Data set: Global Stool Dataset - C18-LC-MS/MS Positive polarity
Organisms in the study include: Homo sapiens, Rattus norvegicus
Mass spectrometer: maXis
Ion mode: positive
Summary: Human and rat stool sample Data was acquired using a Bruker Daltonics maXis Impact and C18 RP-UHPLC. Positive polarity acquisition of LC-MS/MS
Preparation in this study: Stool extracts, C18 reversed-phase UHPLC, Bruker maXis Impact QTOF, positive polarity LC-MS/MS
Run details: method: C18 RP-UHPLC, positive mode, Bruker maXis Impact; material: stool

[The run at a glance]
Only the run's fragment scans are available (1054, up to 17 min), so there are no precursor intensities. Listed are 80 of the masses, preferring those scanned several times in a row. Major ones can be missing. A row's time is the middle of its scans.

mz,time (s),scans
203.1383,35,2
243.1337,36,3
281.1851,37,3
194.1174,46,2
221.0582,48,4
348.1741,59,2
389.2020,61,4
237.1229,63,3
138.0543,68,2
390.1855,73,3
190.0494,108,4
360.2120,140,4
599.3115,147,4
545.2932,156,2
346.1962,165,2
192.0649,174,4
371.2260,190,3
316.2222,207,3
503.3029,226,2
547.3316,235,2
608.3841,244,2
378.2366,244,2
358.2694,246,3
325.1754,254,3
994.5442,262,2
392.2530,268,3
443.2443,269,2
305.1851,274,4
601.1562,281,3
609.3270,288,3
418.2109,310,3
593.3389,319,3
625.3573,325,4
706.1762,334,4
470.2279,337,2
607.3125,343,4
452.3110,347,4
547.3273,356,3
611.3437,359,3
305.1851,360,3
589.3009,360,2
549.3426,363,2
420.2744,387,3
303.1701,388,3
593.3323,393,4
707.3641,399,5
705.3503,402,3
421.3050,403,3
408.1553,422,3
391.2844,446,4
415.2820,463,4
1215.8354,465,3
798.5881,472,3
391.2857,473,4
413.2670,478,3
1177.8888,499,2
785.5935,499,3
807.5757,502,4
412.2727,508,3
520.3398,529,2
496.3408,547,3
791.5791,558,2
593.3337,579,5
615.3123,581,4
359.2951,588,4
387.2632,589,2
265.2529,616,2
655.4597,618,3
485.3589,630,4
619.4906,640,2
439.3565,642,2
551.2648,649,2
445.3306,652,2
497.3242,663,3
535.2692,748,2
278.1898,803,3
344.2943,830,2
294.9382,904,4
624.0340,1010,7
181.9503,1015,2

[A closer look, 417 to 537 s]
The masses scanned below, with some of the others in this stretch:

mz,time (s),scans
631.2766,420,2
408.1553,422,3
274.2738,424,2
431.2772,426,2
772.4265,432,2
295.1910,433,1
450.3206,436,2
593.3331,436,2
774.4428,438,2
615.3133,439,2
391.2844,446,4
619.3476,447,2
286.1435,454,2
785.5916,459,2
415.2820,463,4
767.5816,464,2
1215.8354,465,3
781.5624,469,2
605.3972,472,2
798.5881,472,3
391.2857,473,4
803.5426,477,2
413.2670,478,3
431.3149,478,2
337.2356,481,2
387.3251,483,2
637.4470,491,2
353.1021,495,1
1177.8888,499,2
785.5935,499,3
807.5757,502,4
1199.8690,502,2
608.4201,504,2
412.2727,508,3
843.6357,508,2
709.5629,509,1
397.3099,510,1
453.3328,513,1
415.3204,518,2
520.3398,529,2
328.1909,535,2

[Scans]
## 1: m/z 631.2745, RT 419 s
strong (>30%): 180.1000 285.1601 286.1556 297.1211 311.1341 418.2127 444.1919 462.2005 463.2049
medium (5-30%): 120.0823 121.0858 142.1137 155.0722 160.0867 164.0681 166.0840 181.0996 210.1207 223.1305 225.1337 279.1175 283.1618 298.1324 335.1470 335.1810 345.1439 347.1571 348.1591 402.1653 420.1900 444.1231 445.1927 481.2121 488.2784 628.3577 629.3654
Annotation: Small ions: 121.0858 C5H13O3+. No confident formula. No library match.

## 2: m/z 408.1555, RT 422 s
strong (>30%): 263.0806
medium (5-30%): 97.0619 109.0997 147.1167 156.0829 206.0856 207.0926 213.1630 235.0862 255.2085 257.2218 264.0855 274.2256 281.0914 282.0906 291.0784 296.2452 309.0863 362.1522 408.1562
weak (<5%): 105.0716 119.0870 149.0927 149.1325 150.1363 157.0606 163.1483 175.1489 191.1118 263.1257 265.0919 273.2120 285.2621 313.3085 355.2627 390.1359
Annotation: Likely formula C22H21N3O5 ([M+H]+, ion C22H22N3O5+).
Possible structures for C22H21N3O5 [M+H]+ (probability): CC(C)C(NC(=O)c1cc2c([nH]c3ccccc32)c(-c2ccc(CO)o2)n1)C(=O)O (in silico): 21% | other: 79%
Assigned peaks: 147.1167 C11H15+ | 157.0606 C6H9N2O3+ | 235.0862 C15H11N2O+ | 263.0806 C16H11N2O2+ | 281.0914 C16H13N2O3+ | 282.0906 C20H12NO+ | 309.0863 C17H13N2O4+ (loss of C5H9NO) | 408.1562 precursor

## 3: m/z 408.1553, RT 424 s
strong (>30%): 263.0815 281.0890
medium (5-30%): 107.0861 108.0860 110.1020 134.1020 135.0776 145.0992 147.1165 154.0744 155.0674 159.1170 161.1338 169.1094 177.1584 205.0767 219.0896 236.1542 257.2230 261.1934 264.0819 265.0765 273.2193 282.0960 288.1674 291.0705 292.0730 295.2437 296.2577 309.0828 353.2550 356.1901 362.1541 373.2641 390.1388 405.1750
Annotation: Ion formula probably C22H22N3O5+.

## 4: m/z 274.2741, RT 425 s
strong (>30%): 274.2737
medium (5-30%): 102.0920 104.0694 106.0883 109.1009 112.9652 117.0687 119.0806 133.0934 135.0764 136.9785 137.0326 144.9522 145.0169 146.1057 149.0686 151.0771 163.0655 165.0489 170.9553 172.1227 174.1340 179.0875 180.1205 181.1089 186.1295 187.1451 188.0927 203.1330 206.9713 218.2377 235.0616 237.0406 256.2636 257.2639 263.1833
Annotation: Composition C16H36NO2+; not identified further.

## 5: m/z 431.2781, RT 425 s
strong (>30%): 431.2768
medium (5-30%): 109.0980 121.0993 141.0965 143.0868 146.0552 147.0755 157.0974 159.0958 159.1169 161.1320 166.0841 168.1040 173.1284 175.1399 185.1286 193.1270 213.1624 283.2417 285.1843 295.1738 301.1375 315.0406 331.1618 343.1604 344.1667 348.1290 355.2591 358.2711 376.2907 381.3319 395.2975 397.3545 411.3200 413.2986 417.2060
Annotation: Ion formula probably C26H39O5+.

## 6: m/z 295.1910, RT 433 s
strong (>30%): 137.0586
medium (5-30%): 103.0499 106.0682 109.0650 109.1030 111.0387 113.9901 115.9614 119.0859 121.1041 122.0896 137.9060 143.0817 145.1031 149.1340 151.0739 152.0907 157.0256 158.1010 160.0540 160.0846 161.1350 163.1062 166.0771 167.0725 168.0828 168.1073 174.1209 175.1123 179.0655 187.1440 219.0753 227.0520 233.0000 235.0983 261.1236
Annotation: Ion formula probably C17H27O4+.
Assigned peaks: 109.0650 C7H9O+ | 119.0859 C9H11+ | 137.0586 C8H9O2+ | 151.0739 C9H11O2+

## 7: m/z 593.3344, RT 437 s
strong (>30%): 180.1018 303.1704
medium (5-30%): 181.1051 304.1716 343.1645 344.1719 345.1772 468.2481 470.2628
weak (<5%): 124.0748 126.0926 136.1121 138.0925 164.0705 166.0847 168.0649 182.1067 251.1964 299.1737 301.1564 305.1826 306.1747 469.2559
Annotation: Tentatively Urobilinogen, CCC1=C(C)C(Cc2[nH]c(Cc3[nH]c(CC4NC(=O)C(C)=C4CC)c(C)c3CCC(=O)O)c(CCC(=O)O)c2C)NC1=O (C33H44N4O6, [M+H]+).
Possible structures for C33H44N4O6 [M+H]+ (probability): Urobilinogen, CCC1=C(C)C(Cc2[nH]c(Cc3[nH]c(CC4NC(=O)C(C)=C4CC)c(C)c3CCC(=O)O)c(CCC(=O)O)c2C)NC1=O: 65% | CCC1=C(C)C(Cc2[nH]c(Cc3[nH]c(CC4NC(=O)C(CC)=C4C)c(C)c3CCC(=O)O)c(CCC(=O)O)c2C)NC1=O: 6% | other: 29%
Assigned peaks: 124.0748 C7H10NO+ | 180.1018 C10H14NO2+ | 303.1704 C17H23N2O3+ | 343.1645 C19H23N2O4+ | 345.1772 C14H25N4O6+ | 468.2481 C26H34N3O5+ | 470.2628 C26H36N3O5+

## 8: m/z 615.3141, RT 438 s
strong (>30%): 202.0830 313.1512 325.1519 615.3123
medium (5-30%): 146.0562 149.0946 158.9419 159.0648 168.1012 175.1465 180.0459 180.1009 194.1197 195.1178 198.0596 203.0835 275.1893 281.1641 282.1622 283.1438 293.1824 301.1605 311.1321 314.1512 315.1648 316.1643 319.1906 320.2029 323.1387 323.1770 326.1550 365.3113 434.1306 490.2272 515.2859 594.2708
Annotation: Comes out with scan 7, and the two masses fit one molecule, C33H44N4O6, as [M+H]+ there and [M+Na]+ here. Tentatively Urobilinogen, CCC1=C(C)C(Cc2[nH]c(Cc3[nH]c(CC4NC(=O)C(C)=C4CC)c(C)c3CCC(=O)O)c(CCC(=O)O)c2C)NC1=O (C33H44N4O6, [M+Na]+). Class: Tetrapyrroles and derivatives.
Possible structures for C33H44N4O6 [M+Na]+ (probability): Urobilinogen, CCC1=C(C)C(Cc2[nH]c(Cc3[nH]c(CC4NC(=O)C(C)=C4CC)c(C)c3CCC(=O)O)c(CCC(=O)O)c2C)NC1=O: 52% | CCC1=C(C)C(Cc2[nH]c(Cc3[nH]c(CC4NC(=O)C(CC)=C4C)c(C)c3CCC(=O)O)c(CCC(=O)O)c2C)NC1=O: 16% | other: 32%
Assigned peaks: 159.0648 C7H11O4+ | 168.1012 C9H14NO2+ | 180.1009 C10H14NO2+ | 202.0830 C10H13NNaO2+ | 281.1641 C18H21N2O+ | 301.1605 C13H26NaO6+ | 311.1321 C11H20N4NaO5+ | 315.1648 C13H23N4O5+ | 316.1643 C17H22N3O3+ | 434.1306 C21H21N3NaO6+ | 490.2272 C26H33N3NaO5+ | 615.3123 precursor

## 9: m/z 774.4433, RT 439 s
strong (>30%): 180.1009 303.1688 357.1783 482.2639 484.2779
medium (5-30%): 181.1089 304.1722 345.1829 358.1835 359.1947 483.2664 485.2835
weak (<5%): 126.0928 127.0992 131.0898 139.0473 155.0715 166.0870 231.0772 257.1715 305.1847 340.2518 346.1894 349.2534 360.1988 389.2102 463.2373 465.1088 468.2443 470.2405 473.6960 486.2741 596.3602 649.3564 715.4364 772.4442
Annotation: Ion formula probably C43H60N5O8+.
Assigned peaks: 180.1009 C10H14NO2+ | 181.1089 C10H15NO2+• | 303.1688 C17H23N2O3+ | 305.1847 C17H25N2O3+ | 345.1829 C24H25O2+ | 359.1947 C20H27N2O4+ | 482.2639 C27H36N3O5+ | 483.2664 C24H39N2O8+ | 484.2779 C27H38N3O5+

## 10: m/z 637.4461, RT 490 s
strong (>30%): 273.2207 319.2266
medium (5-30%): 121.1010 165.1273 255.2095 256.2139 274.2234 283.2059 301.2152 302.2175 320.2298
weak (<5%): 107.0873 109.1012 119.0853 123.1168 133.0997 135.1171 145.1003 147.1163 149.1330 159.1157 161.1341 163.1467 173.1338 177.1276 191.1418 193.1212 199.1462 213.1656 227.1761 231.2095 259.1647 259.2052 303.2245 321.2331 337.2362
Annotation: Composition C40H61O6+; not identified further.
Assigned peaks: 121.1010 C9H13+ | 147.1163 C11H15+ | 165.1273 C11H17O+ | 177.1276 C12H17O+ | 191.1418 C13H19O+ | 255.2095 C19H27+ | 273.2207 C19H29O+ | 283.2059 C20H27O+ | 301.2152 C20H29O2+ | 319.2266 C20H31O3+

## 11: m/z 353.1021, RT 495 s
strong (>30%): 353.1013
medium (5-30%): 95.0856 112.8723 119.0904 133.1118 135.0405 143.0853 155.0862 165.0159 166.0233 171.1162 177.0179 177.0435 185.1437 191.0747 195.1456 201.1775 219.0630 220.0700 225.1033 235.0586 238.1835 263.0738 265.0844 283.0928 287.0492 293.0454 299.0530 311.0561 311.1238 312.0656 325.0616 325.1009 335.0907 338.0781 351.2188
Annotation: Ion formula probably C20H17O6+.

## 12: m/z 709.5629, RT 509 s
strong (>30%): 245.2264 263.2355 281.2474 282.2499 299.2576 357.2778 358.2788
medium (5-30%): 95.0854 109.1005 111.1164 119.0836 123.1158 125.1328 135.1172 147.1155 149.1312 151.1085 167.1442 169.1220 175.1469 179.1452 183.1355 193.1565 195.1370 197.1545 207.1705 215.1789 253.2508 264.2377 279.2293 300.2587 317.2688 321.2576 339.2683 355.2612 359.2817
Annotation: Ion formula probably C42H77O8+.
Assigned peaks: 95.0854 C7H11+ | 109.1005 C8H13+ | 111.1164 C8H15+ | 123.1158 C9H15+ | 125.1328 C9H17+ | 135.1172 C10H15+ | 147.1155 C11H15+ | 149.1312 C11H17+ | 169.1220 C10H17O2+ | 175.1469 C13H19+ | 195.1370 C12H19O2+ | 215.1789 C16H23+ | 245.2264 C18H29+ | 253.2508 C17H33O+ | 263.2355 C18H31O+ | 281.2474 C18H33O2+ | 299.2576 C18H35O3+ | 317.2688 C18H37O4+ | 321.2576 C24H33+ | 339.2683 C24H35O+ | 355.2612 C24H35O2+ | 357.2778 C24H37O2+

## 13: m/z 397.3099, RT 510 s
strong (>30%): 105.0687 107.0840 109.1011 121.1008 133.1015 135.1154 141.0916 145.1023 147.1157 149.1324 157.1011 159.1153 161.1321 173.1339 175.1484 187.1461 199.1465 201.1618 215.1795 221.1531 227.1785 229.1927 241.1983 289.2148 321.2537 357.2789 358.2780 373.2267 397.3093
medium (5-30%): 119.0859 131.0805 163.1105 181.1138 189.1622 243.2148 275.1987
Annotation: Composition C27H41O2+; not identified further. May be an in-source fragment.
Assigned peaks: 105.0687 C8H9+ | 109.1011 C8H13+ | 119.0859 C9H11+ | 121.1008 C9H13+ | 133.1015 C10H13+ | 135.1154 C10H15+ | 147.1157 C11H15+ | 149.1324 C11H17+ | 157.1011 C12H13+ | 161.1321 C12H17+ | 163.1105 C11H15O+ | 175.1484 C13H19+ | 189.1622 C14H21+ | 199.1465 C15H19+ | 215.1795 C16H23+ | 221.1531 C14H21O2+ | 227.1785 C17H23+ | 275.1987 C18H27O2+ | 289.2148 C19H29O2+ | 357.2789 C24H37O2+ (loss of C3H4) | 397.3093 precursor

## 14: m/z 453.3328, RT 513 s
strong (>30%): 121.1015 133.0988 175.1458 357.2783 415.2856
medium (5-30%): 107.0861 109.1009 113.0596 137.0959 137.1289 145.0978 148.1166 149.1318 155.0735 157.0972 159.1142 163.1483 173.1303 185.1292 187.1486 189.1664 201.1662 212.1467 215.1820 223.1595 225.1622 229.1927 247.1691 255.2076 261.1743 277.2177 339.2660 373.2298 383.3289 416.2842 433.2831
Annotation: Small ions: 163.1483 C12H19+, 149.1318 C11H17+, 137.0959 C9H13O+, 121.1015 C9H13+, 113.0596 C6H9O2+, 109.1009 C8H13+. No confident formula. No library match.

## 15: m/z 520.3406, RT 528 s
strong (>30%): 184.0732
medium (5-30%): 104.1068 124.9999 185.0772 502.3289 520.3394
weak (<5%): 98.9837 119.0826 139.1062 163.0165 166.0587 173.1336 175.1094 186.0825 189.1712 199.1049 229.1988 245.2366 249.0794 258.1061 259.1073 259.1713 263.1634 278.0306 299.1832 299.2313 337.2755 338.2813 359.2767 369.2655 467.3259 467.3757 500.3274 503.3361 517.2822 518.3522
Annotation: LPC 18:2, C26H50NO7P, [M+H]+; lysophosphatidylcholine by its class-specific fragments.
Assigned peaks: 104.1068 C5H14NO+ | 124.9999 C2H6O4P+ | 184.0732 C5H15NO4P+ | 502.3289 C26H49NO6P+ (loss of H2O) | 520.3394 precursor

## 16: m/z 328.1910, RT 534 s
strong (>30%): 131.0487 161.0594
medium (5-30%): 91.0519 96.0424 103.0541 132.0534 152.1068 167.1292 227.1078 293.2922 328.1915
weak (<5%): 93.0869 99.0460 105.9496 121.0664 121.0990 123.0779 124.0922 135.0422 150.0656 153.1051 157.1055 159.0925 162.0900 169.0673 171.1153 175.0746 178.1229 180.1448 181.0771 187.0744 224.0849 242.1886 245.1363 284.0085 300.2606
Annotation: Composition C20H26NO3+; not identified further.
Assigned peaks: 103.0541 C8H7+ | 131.0487 C9H7O+ | 152.1068 C9H14NO+ | 161.0594 C10H9O2+ | 187.0744 C12H11O2+ | 242.1886 C17H24N+ (loss of C3H2O3) | 328.1915 precursor

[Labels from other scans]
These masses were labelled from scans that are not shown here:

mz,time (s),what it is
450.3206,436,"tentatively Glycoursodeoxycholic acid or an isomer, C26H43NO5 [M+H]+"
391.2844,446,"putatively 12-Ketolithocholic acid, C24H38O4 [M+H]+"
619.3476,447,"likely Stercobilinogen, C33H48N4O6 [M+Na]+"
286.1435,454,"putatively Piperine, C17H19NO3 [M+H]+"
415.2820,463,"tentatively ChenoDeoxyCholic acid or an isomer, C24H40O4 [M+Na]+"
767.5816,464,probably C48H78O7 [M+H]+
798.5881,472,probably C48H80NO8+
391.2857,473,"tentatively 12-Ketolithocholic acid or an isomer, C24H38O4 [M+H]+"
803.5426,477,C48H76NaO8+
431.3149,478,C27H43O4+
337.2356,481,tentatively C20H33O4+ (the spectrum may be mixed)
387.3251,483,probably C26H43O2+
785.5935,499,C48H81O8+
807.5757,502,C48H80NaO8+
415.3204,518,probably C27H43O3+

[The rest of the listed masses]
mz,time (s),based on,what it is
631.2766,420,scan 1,unknown
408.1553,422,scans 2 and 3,probably C22H21N3O5 [M+H]+
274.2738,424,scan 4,probably C16H36NO2+
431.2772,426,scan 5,tentatively C26H39O5+
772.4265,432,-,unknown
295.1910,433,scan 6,tentatively C17H27O4+
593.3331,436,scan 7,"tentatively Urobilinogen, C33H44N4O6 [M+H]+"
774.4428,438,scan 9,tentatively C43H60N5O8+
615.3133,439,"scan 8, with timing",probably [M+Na]+ of the molecule that gives 593.3331 (tentatively Urobilinogen)
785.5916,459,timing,probably [2M+H]+ of the molecule that gives 415.2820 (tentatively ChenoDeoxyCholic acid or an isomer)
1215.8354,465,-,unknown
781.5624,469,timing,probably [2M+H]+ of the molecule that gives 391.2857 (tentatively 12-Ketolithocholic acid or an isomer)
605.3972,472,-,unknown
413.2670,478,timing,probably [M+Na]+ of the molecule that gives 391.2857 (tentatively 12-Ketolithocholic acid or an isomer)
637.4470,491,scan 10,C40H61O6+
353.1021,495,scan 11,tentatively C20H17O6+
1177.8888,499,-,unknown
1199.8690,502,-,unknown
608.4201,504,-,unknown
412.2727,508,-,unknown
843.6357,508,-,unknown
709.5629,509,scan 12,tentatively C42H77O8+
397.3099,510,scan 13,C27H41O2+
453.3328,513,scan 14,unknown
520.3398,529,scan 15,"LPC 18:2, C26H50NO7P [M+H]+"
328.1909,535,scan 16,C20H26NO3+

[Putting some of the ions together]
- At 436 s, 2 masses probably come from one molecule, tentatively Urobilinogen (C33H44N4O6): 593.3331 [M+H]+ and 615.3133 [M+Na]+.
- At 463 s, 2 masses probably come from one molecule, tentatively ChenoDeoxyCholic acid or an isomer (C24H40O4): 415.2820 [M+Na]+ and 785.5916 [2M+H]+.
- At 473 s, 3 masses probably come from one molecule, tentatively 12-Ketolithocholic acid or an isomer (C24H38O4): 391.2857 [M+H]+, 413.2670 [M+Na]+ and 781.5624 [2M+H]+.